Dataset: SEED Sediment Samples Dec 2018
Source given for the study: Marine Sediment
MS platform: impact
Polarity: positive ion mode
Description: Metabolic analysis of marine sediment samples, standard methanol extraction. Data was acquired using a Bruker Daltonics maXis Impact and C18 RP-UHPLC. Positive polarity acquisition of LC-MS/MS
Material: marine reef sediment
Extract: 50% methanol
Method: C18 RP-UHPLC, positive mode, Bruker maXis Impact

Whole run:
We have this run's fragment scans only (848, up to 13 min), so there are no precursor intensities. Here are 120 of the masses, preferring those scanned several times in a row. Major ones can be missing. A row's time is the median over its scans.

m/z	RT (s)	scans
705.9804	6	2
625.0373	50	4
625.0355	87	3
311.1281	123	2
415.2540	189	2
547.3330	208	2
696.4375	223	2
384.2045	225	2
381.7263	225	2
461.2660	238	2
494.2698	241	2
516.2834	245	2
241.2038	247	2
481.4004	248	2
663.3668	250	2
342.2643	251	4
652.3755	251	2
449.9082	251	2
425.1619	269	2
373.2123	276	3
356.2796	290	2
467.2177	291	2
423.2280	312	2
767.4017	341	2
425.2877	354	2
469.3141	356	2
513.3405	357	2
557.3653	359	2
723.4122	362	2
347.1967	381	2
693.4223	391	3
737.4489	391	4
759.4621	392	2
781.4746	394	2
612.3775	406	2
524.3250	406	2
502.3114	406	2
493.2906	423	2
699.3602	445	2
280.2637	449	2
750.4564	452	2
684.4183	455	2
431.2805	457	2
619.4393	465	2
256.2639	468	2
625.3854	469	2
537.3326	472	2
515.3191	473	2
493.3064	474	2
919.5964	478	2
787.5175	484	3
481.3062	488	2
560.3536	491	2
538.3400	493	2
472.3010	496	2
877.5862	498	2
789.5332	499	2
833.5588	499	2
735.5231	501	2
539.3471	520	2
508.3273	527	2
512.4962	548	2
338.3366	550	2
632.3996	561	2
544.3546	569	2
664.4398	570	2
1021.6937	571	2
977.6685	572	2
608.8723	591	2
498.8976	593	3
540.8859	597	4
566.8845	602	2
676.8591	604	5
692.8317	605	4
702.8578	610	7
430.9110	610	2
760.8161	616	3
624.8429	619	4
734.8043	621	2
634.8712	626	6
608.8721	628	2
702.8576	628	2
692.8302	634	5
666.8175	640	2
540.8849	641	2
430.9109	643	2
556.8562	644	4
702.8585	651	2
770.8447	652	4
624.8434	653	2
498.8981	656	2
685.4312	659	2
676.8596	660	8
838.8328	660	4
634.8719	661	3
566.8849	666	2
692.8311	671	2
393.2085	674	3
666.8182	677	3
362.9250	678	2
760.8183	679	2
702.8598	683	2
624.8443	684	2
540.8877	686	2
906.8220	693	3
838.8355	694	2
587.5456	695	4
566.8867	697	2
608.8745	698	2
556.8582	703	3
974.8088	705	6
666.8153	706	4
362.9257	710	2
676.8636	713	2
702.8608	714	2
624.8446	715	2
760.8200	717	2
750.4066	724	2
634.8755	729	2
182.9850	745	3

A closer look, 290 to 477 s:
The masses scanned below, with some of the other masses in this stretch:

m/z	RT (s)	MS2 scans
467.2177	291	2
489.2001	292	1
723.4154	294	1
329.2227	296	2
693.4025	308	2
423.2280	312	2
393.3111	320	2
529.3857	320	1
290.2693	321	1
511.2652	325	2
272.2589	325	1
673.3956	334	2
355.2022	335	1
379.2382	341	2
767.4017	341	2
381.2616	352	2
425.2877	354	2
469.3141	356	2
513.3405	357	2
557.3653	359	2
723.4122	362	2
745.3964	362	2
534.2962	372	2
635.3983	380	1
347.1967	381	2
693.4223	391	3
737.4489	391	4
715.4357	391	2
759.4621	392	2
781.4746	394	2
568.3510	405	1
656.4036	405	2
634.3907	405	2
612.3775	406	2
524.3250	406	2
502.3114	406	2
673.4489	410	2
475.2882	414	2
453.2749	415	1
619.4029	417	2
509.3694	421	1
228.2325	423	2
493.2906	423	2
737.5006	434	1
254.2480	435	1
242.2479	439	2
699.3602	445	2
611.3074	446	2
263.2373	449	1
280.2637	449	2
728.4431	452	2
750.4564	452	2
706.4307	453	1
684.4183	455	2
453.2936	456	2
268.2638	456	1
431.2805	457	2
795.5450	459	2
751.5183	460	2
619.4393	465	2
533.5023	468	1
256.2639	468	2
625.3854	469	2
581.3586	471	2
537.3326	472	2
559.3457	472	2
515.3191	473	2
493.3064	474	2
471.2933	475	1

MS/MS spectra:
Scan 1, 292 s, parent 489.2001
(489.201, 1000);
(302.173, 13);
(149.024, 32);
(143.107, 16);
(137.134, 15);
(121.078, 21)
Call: Best ion formula, uncertain: C26H30N2NaO6+. A better scan would help confirm this. (p = 0.79).
Annotated peaks: 143.107: C8H15O2+ | 149.024: C8H5O3+ | 302.173: C16H25NNaO3+ | 489.201: precursor

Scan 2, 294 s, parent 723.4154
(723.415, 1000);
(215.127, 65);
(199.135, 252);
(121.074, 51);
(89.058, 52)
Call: Best ion formula, uncertain: C35H63O15+. A better scan would help confirm this.

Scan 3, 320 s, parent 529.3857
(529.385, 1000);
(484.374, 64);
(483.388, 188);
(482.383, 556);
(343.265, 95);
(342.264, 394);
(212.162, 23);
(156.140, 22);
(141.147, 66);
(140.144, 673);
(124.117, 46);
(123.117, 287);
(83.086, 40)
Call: Best ion formula, uncertain: C28H53N2O7+. (p = 0.58).
Annotated peaks: 83.086: C6H11+ | 123.117: C9H15+ | 140.144: C9H18N+ | 342.264: C19H36NO4+ | 529.385: precursor

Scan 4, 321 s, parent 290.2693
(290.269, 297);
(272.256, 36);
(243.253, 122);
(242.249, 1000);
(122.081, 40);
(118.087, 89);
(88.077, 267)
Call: Best ion formula, uncertain: C16H36NO3+. (p = 0.50).
Annotated peaks: 118.087: C5H12NO2+ | 122.081: C4H12NO3+ | 242.249: C15H32NO+ loss of CH4O2 | 290.269: precursor
Candidates for C16H36NO3 [M]+, with the chance of each: dodecyl-hydroxy-bis(2-hydroxyethyl)azanium, CCCCCCCCCCCC[N+](O)(CCO)CCO 0.43 | none of these 0.57

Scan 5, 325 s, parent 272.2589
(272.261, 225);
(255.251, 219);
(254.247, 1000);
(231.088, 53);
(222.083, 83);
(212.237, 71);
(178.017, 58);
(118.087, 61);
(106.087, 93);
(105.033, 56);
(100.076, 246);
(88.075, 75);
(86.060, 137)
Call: Likely formula C16H33NO2 ([M+H]+, ion C16H34NO2+). (p = 0.79).
Annotated peaks: 86.060: C4H8NO+ | 88.075: C4H10NO+ | 100.076: C5H10NO+ | 106.087: C4H12NO2+ | 212.237: C14H30N+ loss of C2H4O2 | 254.247: C16H32NO+ loss of H2O | 272.261: precursor
Candidates for C16H33NO2 [M+H]+, with the chance of each: CCCCCCCCCCCCN1CCOC(O)C1 (in silico) 0.11 | none of these 0.89

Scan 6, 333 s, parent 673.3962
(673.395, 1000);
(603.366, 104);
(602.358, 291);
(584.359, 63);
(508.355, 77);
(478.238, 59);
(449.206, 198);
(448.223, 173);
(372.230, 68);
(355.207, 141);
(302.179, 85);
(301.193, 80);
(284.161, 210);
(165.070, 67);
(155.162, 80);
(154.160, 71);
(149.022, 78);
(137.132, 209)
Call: Best ion formula, uncertain: C39H53N4O6+. (p = 0.64).
Annotated peaks: 137.132: C10H17+ | 165.070: C13H9+ | 284.161: C13H22N3O4+ | 448.223: C26H30N3O4+ | 449.206: C26H29N2O5+ | 584.359: C37H48N2O4+• | 602.358: C36H48N3O5+ loss of C3H5NO | 673.395: precursor

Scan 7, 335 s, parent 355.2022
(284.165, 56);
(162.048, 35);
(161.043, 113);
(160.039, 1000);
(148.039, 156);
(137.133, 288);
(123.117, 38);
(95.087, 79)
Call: Best ion formula, uncertain: C21H27N2O3+. (p = 0.85). Likely class: Isoindoles and derivatives.
Annotated peaks: 137.133: C10H17+ | 148.039: C8H6NO2+ | 160.039: C9H6NO2+ | 284.165: C18H22NO2+ loss of C3H5NO

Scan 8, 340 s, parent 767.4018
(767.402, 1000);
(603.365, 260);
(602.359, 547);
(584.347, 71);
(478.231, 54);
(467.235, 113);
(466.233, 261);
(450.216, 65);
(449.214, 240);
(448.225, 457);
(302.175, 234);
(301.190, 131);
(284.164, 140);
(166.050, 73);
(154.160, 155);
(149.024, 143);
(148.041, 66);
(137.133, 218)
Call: Likely formula C44H54N4O8 ([M+H]+, ion C44H55N4O8+). (p = 0.81).
Annotated peaks: 137.133: C10H17+ | 149.024: C8H5O3+ | 166.050: C8H8NO3+ | 284.164: C18H22NO2+ | 301.190: C18H25N2O2+ | 302.175: C18H24NO3+ | 449.214: C22H31N3O7+• | 466.233: C26H32N3O5+ | 584.347: C36H46N3O4+ | 602.359: C36H48N3O5+ | 767.402: precursor

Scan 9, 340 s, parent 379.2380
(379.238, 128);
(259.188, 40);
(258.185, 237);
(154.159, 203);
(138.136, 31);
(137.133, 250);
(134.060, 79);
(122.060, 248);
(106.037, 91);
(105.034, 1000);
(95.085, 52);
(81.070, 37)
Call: [M+H]+ of C24H30N2O2; best candidate, uncertain: N-[(5-benzamido-1,3,3-trimethylcyclohexyl)methyl]benzamide, CC1(C)CC(NC(=O)c2ccccc2)CC(C)(CNC(=O)c2ccccc2)C1. (p = 0.65). Likely class: Benzene and substituted derivatives.
Annotated peaks: 95.085: C7H11+ | 105.034: C7H5O+ | 122.060: C7H8NO+ | 134.060: C8H8NO+ | 137.133: C10H17+ | 154.159: C10H20N+ | 258.185: C17H24NO+ | 379.238: precursor
Candidates for C24H30N2O2 [M+H]+, with the chance of each: N-[(5-benzamido-1,3,3-trimethylcyclohexyl)methyl]benzamide, CC1(C)CC(NC(=O)c2ccccc2)CC(C)(CNC(=O)c2ccccc2)C1 0.65 | N-[4-(2-benzamidopropan-2-yl)-1-methylcyclohexyl]benzamide, CC1(NC(=O)c2ccccc2)CCC(C(C)(C)NC(=O)c2ccccc2)CC1 0.04 | none of these 0.31

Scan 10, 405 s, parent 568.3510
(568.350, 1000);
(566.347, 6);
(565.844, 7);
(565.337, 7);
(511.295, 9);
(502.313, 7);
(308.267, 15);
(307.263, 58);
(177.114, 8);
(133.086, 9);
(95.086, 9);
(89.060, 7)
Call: Low-mass fragments fit 133.086 C6H13O3+, 89.060 C4H9O2+. Possible markers: 133.086 (polyethylene glycol unit).

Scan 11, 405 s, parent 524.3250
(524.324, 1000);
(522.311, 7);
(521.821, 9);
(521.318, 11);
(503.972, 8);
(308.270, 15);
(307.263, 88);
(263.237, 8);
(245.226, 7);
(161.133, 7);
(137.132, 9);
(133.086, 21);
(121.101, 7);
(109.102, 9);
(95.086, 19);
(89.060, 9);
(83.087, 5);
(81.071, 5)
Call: Low-mass fragments fit 137.132 C10H17+, 133.086 C6H13O3+, 121.101 C9H13+, 95.086 C7H11+, 89.060 C4H9O2+. Possible markers: 133.086 (polyethylene glycol unit). Formula candidates: C25H50NO8S+ 0.26.

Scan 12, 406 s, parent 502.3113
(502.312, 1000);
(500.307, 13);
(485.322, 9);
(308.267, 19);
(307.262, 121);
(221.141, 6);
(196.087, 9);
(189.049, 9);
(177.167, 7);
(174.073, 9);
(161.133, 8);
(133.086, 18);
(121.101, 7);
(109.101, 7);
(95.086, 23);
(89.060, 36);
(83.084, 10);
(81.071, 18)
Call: Low-mass fragments fit 133.086 C6H13O3+, 121.101 C9H13+, 109.101 C8H13+, 95.086 C7H11+, 89.060 C4H9O2+. Possible markers: 89.060 (polyethylene glycol unit).

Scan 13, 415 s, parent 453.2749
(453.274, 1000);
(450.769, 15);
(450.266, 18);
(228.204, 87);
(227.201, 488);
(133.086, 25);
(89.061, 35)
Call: [M+H]+ of C27H36N2O4; best candidate, uncertain: Repaglinide, CCOc1cc(CC(=O)NC(CC(C)C)c2ccccc2N2CCCCC2)ccc1C(=O)O. A better scan would help confirm this. (p = 0.56).
Annotated peaks: 227.201: C14H27O2+ | 453.274: precursor
Candidates for C27H36N2O4 [M+H]+, with the chance of each: Repaglinide, CCOc1cc(CC(=O)NC(CC(C)C)c2ccccc2N2CCCCC2)ccc1C(=O)O 0.56 | none of these 0.44

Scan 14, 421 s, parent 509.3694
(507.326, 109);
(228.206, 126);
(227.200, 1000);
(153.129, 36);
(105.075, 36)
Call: Best ion formula, uncertain: C26H53O9+. A better scan would help confirm this. (p = 0.72).
Annotated peaks: 227.200: C14H27O2+
Candidates for C26H52O9 [M+H]+, with the chance of each: CCCCCCCCCCCC(=O)OCCOCCOCCOCCOCCOCCOCCO 0.29 | none of these 0.71

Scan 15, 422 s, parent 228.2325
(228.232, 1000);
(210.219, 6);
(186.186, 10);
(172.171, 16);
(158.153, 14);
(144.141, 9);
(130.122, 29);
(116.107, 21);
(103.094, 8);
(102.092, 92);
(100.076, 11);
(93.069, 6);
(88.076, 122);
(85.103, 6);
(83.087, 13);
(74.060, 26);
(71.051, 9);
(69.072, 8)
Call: Likely Tetradecanamide, CCCCCCCCCCCCCC(N)=O or a close isomer (C14H29NO, [M+H]+). (p = 0.87). Likely class: Fatty Acyls. A better scan would help confirm this.
Annotated peaks: 74.060: C3H8NO+ | 88.076: C4H10NO+ | 93.069: C7H9+ | 100.076: C5H10NO+ | 102.092: C5H12NO+ | 116.107: C6H14NO+ | 130.122: C7H16NO+ loss of C7H14 | 158.153: C9H20NO+ loss of C5H10 | 228.232: precursor

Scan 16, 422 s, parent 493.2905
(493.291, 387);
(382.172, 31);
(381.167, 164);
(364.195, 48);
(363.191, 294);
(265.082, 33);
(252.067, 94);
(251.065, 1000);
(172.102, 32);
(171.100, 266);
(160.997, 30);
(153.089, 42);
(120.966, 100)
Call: Likely formula C22H47O8P ([M+Na]+, ion C22H47NaO8P+). (p = 0.82).
Annotated peaks: 153.089: C7H14NaO2+ | 171.100: C7H16NaO3+ | 251.065: C7H17NaO6P+ | 363.191: C15H33NaO6P+ | 493.291: precursor

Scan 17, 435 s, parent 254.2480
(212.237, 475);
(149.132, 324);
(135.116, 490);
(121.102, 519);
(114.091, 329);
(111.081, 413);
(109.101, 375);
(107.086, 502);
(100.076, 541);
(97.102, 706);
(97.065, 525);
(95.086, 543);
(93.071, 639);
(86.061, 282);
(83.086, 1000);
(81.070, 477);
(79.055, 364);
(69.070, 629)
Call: Likely formula C16H31NO ([M+H]+, ion C16H32NO+). (p = 0.73). Likely class: Fatty Acyls.
Annotated peaks: 69.070: C5H9+ | 79.055: C6H7+ | 81.070: C6H9+ | 83.086: C6H11+ | 86.061: C4H8NO+ | 93.071: C7H9+ | 95.086: C7H11+ | 97.065: C6H9O+ | 97.102: C7H13+ | 100.076: C5H10NO+ | 107.086: C8H11+ | 109.101: C8H13+ | 111.081: C7H11O+ | 114.091: C6H12NO+ | 121.102: C9H13+ | 135.116: C10H15+ | 212.237: C14H30N+ loss of C2H2O

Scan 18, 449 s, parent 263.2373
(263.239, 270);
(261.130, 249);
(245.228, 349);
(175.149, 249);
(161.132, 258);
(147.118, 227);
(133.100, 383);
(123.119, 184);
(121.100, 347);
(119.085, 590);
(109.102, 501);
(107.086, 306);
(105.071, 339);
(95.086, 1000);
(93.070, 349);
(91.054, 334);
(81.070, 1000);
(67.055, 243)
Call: Ion formula C18H31O+; adduct and structure open. (p = 1.00). Likely class: Fatty Acyls.
Annotated peaks: 67.055: C5H7+ | 81.070: C6H9+ | 91.054: C7H7+ | 93.070: C7H9+ | 95.086: C7H11+ | 107.086: C8H11+ | 109.102: C8H13+ | 119.085: C9H11+ | 133.100: C10H13+ | 161.132: C12H17+ | 175.149: C13H19+ loss of C5H12O | 263.239: precursor

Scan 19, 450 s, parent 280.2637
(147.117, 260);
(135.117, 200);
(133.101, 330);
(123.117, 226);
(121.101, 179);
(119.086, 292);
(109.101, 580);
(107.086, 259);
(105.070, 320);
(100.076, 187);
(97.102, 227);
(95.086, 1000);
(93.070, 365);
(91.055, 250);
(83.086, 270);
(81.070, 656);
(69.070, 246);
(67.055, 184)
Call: Tentatively the lipid FA 18:2 amide (C18H33NO, [M+H]+). (p = 0.56).
Annotated peaks: 67.055: C5H7+ | 69.070: C5H9+ | 81.070: C6H9+ | 83.086: C6H11+ | 91.055: C7H7+ | 93.070: C7H9+ | 95.086: C7H11+ | 97.102: C7H13+ | 100.076: C5H10NO+ | 105.070: C8H9+ | 107.086: C8H11+ | 109.101: C8H13+ | 119.086: C9H11+ | 121.101: C9H13+ | 123.117: C9H15+ | 133.101: C10H13+ | 135.117: C10H15+ | 147.117: C11H15+

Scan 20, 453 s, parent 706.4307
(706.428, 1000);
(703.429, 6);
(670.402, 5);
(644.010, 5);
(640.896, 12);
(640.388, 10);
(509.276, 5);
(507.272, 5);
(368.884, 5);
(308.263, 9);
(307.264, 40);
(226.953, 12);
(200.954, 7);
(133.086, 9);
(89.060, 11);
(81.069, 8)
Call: Low-mass fragments fit 133.086 C6H13O3+, 89.060 C4H9O2+. Possible markers: 133.086 (polyethylene glycol unit), 89.060 (polyethylene glycol unit).

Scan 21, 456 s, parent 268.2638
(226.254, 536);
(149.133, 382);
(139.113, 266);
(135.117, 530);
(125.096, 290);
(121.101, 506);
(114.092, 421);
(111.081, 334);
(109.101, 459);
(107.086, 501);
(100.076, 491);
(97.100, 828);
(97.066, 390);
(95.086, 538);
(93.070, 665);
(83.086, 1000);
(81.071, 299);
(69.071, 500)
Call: Ion formula C17H34NO+; adduct and structure open. A better scan would help confirm this. (p = 0.94).
Annotated peaks: 69.071: C5H9+ | 93.070: C7H9+ | 95.086: C7H11+ | 97.100: C7H13+ | 100.076: C5H10NO+ | 107.086: C8H11+ | 109.101: C8H13+ | 111.081: C7H11O+ | 114.092: C6H12NO+ | 121.101: C9H13+ | 125.096: C8H13O+ | 135.117: C10H15+

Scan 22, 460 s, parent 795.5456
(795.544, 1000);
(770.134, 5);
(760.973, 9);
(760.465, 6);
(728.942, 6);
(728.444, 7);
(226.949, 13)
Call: Best ion formula, uncertain: C39H80NaO14+. Another ion of the same compound would help confirm this.

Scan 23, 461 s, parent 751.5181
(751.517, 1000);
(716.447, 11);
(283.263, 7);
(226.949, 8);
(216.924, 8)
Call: Ion formula C37H76NaO13+; adduct and structure open. Another ion of the same compound would help confirm this.

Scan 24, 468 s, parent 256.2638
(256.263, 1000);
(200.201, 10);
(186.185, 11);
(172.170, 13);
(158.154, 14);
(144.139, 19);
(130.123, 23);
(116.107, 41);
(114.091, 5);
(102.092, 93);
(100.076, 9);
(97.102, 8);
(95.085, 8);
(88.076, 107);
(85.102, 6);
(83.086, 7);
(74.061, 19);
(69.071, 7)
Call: Likely Palmitamide, CCCCCCCCCCCCCCCC(N)=O or a close isomer (C16H33NO, [M+H]+). (p = 0.76). Likely class: Fatty Acyls.
Annotated peaks: 74.061: C3H8NO+ | 83.086: C6H11+ | 88.076: C4H10NO+ | 95.085: C7H11+ | 97.102: C7H13+ | 100.076: C5H10NO+ | 102.092: C5H12NO+ | 114.091: C6H12NO+ | 116.107: C6H14NO+ | 130.123: C7H16NO+ | 144.139: C8H18NO+ | 158.154: C9H20NO+ loss of C7H14 | 172.170: C10H22NO+ loss of C6H12 | 186.185: C11H24NO+ loss of C5H10 | 200.201: C12H26NO+ loss of C4H8 | 256.263: precursor

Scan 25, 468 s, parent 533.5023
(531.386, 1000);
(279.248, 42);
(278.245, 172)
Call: Best ion formula, uncertain: C32H66N2NaO2+. Much of the strong signal is not assigned to this ion.

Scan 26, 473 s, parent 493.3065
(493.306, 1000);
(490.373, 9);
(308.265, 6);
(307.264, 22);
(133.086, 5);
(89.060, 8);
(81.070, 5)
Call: Best ion formula, uncertain: C30H41N2O4+. A better scan would help confirm this.

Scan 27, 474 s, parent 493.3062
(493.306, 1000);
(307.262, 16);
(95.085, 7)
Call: Best ion formula, uncertain: C30H41N2O4+. (p = 0.78).
Annotated peaks: 95.085: C7H11+ | 307.262: C20H35O2+ | 493.306: precursor

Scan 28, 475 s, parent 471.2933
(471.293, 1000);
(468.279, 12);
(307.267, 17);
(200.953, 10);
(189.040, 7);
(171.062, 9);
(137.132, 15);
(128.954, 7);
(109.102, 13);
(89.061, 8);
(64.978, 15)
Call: Best ion formula, uncertain: C25H43O8+. A better scan would help confirm this.

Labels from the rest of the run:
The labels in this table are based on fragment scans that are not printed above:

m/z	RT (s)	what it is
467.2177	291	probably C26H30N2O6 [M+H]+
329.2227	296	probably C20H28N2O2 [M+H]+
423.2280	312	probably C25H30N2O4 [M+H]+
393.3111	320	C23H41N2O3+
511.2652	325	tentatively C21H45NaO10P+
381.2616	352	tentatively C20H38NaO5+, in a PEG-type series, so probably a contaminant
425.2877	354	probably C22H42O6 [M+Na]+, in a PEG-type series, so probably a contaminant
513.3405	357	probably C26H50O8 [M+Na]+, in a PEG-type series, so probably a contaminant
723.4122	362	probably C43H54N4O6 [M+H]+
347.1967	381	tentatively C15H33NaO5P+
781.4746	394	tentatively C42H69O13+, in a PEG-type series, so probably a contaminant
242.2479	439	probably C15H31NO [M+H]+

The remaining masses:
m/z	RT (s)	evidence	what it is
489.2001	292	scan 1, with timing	probably [M+Na]+ of the molecule that gives 467.2177 (C26H30N2O6)
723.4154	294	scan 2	tentatively C35H63O15+
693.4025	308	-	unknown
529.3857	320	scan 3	tentatively C28H53N2O7+
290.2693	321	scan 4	tentatively C16H36NO3+
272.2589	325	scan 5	probably C16H33NO2 [M+H]+
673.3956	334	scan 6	tentatively C39H53N4O6+
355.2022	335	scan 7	tentatively C21H27N2O3+
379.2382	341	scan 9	tentatively N-[(5-benzamido-1,3,3-trimethylcyclohexyl)methyl]benzamide, C24H30N2O2 [M+H]+, usually a lab contaminant
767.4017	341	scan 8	probably C44H54N4O8 [M+H]+
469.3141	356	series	probably an ethoxylated polymer, one of a series with steps of C2H4O
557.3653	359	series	probably an ethoxylated polymer, one of a series with steps of C2H4O
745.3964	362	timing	probably [M+Na]+ of the molecule that gives 723.4122 (C43H54N4O6)
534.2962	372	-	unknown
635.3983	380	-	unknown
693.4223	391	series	probably an ethoxylated polymer, one of a series with steps of C2H4O
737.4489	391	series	probably an ethoxylated polymer, one of a series with steps of C2H4O
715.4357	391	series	probably an ethoxylated polymer, one of a series with steps of C2H4O
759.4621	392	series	probably an ethoxylated polymer, one of a series with steps of C2H4O
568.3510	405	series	probably an ethoxylated polymer, one of a series with steps of C2H4O
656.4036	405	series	probably an ethoxylated polymer, one of a series with steps of C2H4O
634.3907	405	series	probably an ethoxylated polymer, one of a series with steps of C2H4O
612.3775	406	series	probably an ethoxylated polymer, one of a series with steps of C2H4O
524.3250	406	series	probably an ethoxylated polymer, one of a series with steps of C2H4O
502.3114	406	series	probably an ethoxylated polymer, one of a series with steps of C2H4O
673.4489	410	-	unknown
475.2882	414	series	probably an ethoxylated polymer, one of a series with steps of C2H4O
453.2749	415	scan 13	tentatively Repaglinide, C27H36N2O4 [M+H]+
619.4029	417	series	probably an ethoxylated polymer, one of a series with steps of C2H4O
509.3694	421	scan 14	tentatively C26H53O9+
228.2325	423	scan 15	likely Tetradecanamide or an isomer, C14H29NO [M+H]+, usually a lab contaminant
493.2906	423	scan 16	probably C22H47O8P [M+Na]+
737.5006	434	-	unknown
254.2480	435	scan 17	probably C16H31NO [M+H]+
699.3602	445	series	probably an ethoxylated polymer, one of a series with steps of C2H4O
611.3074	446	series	probably an ethoxylated polymer, one of a series with steps of C2H4O
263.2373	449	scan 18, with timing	probably [M+H-NH3]+ of the molecule that gives 280.2637 (tentatively FA 18:2 amide)
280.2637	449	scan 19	tentatively FA 18:2 amide, C18H33NO [M+H]+
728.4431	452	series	probably an ethoxylated polymer, one of a series with steps of C2H4O
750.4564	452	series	probably an ethoxylated polymer, one of a series with steps of C2H4O
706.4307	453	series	probably an ethoxylated polymer, one of a series with steps of C2H4O
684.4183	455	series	probably an ethoxylated polymer, one of a series with steps of C2H4O
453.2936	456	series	probably an ethoxylated polymer, one of a series with steps of C2H4O
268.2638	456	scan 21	probably C17H34NO+
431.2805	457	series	probably an ethoxylated polymer, one of a series with steps of C2H4O
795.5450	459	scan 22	tentatively C39H80NaO14+
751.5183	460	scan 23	probably C37H76NaO13+
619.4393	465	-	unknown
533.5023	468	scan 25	tentatively C32H66N2NaO2+ (the spectrum may be mixed)
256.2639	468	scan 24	likely Palmitamide or an isomer, C16H33NO [M+H]+, usually a lab contaminant
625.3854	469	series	probably an ethoxylated polymer, one of a series with steps of C2H4O
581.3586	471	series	probably an ethoxylated polymer, one of a series with steps of C2H4O
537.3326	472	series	probably an ethoxylated polymer, one of a series with steps of C2H4O
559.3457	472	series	probably an ethoxylated polymer, one of a series with steps of C2H4O
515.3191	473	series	probably an ethoxylated polymer, one of a series with steps of C2H4O
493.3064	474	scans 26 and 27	tentatively C30H41N2O4+
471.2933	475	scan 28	tentatively C25H43O8+, in a PEG-type series, so probably a contaminant

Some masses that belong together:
- At 291 s, 2 masses probably come from one molecule, C26H30N2O6: 467.2177 [M+H]+ and 489.2001 [M+Na]+.
- At 362 s, 2 masses probably come from one molecule, C43H54N4O6: 723.4122 [M+H]+ and 745.3964 [M+Na]+.
- At 449 s, 2 masses probably come from one molecule, tentatively FA 18:2 amide (C18H33NO): 280.2637 [M+H]+ and 263.2373 [M+H-NH3]+.